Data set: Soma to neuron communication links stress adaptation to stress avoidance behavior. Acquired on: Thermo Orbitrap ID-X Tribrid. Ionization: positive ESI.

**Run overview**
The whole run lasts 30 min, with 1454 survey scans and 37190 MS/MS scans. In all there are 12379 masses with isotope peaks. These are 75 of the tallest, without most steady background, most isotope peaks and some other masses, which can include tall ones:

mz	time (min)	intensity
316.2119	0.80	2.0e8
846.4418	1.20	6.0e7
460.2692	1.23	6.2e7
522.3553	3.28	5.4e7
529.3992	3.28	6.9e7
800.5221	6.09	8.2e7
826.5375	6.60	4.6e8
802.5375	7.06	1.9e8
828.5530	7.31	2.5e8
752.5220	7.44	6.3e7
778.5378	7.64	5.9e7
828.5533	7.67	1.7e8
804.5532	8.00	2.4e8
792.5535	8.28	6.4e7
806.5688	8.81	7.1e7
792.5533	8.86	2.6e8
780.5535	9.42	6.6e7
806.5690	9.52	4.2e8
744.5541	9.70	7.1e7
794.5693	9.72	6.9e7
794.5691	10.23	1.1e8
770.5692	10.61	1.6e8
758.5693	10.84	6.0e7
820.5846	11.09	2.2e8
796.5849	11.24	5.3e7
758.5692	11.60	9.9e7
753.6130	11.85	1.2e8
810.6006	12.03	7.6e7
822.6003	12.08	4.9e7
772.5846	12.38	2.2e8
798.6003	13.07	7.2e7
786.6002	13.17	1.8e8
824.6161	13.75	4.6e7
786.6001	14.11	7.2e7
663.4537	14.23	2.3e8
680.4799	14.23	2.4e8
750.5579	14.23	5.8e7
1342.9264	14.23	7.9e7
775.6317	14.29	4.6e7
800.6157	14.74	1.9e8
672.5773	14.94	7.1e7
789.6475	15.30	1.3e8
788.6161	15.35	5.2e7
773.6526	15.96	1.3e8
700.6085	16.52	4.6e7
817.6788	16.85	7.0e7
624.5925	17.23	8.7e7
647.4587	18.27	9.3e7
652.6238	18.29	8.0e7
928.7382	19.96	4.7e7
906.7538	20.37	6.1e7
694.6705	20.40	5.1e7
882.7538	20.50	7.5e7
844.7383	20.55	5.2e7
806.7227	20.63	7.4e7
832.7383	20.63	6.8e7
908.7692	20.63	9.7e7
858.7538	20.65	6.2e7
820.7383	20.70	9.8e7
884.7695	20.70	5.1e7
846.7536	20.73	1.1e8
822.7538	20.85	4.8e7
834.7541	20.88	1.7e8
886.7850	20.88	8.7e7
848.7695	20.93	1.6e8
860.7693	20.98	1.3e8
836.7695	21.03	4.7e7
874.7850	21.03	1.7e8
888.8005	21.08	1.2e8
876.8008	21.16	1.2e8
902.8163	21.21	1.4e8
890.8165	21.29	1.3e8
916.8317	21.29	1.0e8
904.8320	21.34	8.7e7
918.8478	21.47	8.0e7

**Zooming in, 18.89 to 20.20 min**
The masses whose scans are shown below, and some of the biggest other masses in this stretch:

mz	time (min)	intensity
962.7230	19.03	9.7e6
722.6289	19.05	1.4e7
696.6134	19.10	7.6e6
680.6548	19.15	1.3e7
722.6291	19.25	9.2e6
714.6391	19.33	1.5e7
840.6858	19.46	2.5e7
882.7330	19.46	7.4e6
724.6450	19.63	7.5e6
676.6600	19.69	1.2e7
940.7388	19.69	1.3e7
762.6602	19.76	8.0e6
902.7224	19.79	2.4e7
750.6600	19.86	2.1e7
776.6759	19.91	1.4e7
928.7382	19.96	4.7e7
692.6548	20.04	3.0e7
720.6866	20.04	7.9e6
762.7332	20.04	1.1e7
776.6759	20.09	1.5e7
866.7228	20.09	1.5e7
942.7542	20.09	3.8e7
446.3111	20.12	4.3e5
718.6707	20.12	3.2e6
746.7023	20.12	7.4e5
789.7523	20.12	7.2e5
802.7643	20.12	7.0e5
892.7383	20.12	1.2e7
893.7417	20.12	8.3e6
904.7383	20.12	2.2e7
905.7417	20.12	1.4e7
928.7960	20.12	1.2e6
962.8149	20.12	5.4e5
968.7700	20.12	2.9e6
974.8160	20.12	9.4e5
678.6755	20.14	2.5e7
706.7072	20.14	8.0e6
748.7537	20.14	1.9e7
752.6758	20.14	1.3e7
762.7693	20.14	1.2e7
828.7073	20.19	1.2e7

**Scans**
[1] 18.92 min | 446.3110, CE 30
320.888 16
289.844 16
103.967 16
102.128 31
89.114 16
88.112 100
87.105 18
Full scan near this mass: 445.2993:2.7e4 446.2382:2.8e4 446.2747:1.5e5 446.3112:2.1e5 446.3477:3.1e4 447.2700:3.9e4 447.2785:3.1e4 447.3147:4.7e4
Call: By mass alone: 102.128 C6H16N+, 88.112 C5H14N+. Candidate ion formulas, none certain: C23H44NO7+, score 0.37. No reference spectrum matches. The spectrum may be mixed.

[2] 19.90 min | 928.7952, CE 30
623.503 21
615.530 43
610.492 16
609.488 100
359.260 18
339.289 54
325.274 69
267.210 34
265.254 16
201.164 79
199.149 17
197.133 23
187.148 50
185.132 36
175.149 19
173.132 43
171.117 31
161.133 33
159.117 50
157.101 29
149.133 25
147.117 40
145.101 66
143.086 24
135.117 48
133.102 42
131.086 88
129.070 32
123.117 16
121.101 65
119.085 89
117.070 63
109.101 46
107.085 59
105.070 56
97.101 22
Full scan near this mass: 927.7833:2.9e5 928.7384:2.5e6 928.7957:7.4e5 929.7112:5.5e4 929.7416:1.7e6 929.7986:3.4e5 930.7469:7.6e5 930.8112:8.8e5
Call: By mass alone: 145.101 C11H13+, 131.086 C10H11+, 121.101 C9H13+, 119.085 C9H11+, 117.070 C9H9+. No confident formula. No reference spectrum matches. The spectrum may be mixed.

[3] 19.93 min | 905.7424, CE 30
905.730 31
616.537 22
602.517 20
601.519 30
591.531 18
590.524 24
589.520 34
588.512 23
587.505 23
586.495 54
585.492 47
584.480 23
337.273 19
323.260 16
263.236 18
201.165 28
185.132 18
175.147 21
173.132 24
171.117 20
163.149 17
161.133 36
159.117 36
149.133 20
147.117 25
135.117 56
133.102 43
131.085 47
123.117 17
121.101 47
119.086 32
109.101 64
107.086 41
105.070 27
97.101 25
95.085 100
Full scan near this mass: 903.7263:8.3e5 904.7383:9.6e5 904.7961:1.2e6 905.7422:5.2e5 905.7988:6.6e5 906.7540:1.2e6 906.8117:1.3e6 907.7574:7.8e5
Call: Composition C58H98NO6+; not identified further. (p = 0.98) Class: Glycerolipids. The selected precursor is its M+1 isotope peak. The spectrum may be mixed.

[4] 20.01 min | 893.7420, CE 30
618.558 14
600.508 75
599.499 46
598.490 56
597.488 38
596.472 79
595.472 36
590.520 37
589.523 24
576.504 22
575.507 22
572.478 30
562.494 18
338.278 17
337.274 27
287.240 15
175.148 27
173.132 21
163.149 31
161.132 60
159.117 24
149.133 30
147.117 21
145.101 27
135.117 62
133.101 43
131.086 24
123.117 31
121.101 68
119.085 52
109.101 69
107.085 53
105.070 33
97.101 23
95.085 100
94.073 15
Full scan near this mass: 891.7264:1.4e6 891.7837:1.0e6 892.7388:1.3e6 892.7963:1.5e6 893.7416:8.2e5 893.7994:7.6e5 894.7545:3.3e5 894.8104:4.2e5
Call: Ion formula probably C57H98NO6+.

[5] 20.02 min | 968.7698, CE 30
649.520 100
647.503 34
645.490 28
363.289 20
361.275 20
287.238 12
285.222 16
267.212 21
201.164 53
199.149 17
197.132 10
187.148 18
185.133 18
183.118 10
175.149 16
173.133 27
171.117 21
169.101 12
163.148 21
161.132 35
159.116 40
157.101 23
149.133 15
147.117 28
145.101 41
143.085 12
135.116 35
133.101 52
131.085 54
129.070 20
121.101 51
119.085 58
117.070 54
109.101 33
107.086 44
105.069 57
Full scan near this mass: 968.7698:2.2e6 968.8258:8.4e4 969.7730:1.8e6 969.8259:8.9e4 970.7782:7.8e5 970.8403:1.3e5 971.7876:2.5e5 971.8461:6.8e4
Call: Composition C63H102NO6+; not identified further. (p = 1.00) Class: Glycerolipids.

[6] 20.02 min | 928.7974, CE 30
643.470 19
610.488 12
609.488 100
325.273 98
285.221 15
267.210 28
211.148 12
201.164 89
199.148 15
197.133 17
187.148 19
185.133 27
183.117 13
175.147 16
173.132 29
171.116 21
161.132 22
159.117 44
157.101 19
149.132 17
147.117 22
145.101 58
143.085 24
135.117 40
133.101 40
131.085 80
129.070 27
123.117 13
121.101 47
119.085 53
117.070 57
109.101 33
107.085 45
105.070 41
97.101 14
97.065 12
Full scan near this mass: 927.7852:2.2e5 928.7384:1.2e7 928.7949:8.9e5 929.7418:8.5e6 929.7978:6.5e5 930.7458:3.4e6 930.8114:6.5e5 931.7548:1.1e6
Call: By mass alone: 145.101 C11H13+, 131.085 C10H11+, 121.101 C9H13+, 119.085 C9H11+, 117.070 C9H9+. No confident formula. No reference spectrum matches. The spectrum may be mixed.

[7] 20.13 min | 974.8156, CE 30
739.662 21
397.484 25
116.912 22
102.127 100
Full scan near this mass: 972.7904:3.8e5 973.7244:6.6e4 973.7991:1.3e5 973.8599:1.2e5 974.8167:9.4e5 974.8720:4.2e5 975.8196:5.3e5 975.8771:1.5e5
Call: Ion formula probably C63H108NO6+. (p = 0.86) Class: Glycerolipids. A better scan would help confirm this.

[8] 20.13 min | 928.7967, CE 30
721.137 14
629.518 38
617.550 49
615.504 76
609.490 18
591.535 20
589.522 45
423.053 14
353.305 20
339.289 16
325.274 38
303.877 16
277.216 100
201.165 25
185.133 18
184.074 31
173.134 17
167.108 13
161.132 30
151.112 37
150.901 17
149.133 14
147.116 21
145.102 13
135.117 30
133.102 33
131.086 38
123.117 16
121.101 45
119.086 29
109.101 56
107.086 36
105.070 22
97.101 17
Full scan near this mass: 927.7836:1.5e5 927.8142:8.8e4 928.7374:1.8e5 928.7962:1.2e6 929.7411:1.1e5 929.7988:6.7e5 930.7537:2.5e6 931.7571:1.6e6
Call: By mass alone: 151.112 C10H15O+, 131.086 C10H11+, 121.101 C9H13+, 109.101 C8H13+, 107.086 C8H11+. No confident formula. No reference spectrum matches.

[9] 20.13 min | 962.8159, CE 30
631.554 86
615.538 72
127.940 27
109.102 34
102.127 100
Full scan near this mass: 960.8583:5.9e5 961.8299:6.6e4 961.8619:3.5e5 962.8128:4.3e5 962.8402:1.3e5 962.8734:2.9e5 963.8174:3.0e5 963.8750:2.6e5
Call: Ion formula probably C62H108NO6+.

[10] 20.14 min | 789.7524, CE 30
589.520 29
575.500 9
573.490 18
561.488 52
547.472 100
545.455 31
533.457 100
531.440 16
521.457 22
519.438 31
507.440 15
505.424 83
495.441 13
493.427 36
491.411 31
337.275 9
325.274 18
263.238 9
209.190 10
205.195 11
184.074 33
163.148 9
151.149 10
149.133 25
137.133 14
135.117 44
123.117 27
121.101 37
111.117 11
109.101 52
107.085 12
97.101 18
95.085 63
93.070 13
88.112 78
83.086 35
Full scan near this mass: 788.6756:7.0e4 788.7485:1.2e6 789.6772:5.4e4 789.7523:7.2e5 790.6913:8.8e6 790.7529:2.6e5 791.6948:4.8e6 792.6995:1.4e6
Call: By mass alone: 135.117 C10H15+, 121.101 C9H13+, 109.101 C8H13+, 95.085 C7H11+, 88.112 C5H14N+. No confident formula. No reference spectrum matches.

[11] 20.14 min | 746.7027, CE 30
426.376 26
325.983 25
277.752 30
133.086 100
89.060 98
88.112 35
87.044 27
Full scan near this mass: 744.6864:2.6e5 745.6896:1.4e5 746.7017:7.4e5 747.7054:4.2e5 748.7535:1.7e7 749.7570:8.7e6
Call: By mass alone: 89.060 C4H9O2+, 88.112 C5H14N+, 87.044 C4H7O2+. Possible markers: 89.060 (polyethylene glycol unit). No confident formula. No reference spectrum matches.

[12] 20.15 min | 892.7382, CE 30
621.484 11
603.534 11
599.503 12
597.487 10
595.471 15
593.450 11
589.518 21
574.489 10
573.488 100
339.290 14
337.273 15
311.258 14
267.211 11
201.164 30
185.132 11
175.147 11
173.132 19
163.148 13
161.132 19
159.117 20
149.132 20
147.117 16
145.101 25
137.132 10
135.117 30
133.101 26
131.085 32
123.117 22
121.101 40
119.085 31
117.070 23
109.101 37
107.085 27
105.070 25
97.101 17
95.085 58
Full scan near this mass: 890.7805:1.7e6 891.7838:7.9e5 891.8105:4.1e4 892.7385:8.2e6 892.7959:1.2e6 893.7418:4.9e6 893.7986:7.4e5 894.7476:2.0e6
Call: Ion formula probably C57H98NO6+.

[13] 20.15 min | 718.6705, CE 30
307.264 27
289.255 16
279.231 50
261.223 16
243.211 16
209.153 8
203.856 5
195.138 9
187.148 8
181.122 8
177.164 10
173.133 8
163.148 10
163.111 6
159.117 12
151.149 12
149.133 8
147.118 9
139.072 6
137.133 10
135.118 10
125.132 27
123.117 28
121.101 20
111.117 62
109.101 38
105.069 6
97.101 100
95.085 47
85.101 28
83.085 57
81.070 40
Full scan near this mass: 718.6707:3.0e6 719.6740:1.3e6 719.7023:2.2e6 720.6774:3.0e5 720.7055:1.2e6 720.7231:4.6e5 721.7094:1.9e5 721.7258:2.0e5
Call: Ion formula probably C46H88NO4+.

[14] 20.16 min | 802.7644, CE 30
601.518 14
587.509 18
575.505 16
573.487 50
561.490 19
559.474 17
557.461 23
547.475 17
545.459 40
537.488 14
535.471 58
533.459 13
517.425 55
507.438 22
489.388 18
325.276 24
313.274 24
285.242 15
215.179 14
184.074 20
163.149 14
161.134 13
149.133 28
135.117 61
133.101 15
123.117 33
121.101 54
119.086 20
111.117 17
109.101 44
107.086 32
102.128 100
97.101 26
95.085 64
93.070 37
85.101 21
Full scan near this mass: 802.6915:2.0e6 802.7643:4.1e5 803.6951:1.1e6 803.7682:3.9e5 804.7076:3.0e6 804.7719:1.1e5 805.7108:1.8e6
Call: By mass alone: 135.117 C10H15+, 121.101 C9H13+, 109.101 C8H13+, 102.128 C6H16N+, 95.085 C7H11+. No confident formula. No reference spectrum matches. The spectrum may be mixed.

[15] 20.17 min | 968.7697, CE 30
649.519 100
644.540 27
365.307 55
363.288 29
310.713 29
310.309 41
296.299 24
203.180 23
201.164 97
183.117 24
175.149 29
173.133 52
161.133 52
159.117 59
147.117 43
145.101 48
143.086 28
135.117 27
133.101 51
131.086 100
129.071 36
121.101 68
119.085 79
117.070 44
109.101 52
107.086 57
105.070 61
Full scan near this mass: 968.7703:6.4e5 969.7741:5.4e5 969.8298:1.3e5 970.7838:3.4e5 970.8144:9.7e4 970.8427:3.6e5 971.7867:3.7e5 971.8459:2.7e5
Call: Composition C63H102NO6+; not identified further. (p = 1.00) Class: Glycerolipids.

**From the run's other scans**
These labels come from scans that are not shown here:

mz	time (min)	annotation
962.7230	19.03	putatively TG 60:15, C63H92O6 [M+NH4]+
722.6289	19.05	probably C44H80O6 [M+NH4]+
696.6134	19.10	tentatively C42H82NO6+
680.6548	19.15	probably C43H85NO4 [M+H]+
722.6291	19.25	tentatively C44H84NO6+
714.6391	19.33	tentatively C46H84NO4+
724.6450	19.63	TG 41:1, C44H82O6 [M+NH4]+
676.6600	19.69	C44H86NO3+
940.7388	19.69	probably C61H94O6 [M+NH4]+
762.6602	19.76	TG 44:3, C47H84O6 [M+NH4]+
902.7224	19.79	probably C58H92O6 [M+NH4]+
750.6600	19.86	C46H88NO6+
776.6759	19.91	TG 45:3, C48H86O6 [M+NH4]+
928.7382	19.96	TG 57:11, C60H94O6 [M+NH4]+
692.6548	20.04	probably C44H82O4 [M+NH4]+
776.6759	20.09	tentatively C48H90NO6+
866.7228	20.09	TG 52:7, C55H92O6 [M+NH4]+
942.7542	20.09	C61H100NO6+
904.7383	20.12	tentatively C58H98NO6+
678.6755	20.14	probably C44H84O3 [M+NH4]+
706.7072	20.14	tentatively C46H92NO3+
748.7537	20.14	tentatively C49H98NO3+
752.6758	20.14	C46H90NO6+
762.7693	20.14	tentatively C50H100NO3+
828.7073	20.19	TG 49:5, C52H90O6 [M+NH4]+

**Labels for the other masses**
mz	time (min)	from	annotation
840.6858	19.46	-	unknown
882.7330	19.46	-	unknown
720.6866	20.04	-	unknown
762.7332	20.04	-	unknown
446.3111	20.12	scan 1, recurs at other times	unknown (perhaps background, or a peak's tail)
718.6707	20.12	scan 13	tentatively C46H88NO4+
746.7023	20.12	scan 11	unknown
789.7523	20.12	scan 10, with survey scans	probably an isotope peak of 788.7490
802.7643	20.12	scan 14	unknown
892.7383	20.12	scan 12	tentatively C57H98NO6+
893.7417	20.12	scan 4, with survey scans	probably an isotope peak of 892.7383
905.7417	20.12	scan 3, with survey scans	probably an isotope peak of 904.7383
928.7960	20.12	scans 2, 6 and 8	unknown
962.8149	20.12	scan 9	tentatively C62H108NO6+
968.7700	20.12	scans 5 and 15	C63H102NO6+
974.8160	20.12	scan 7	tentatively C63H108NO6+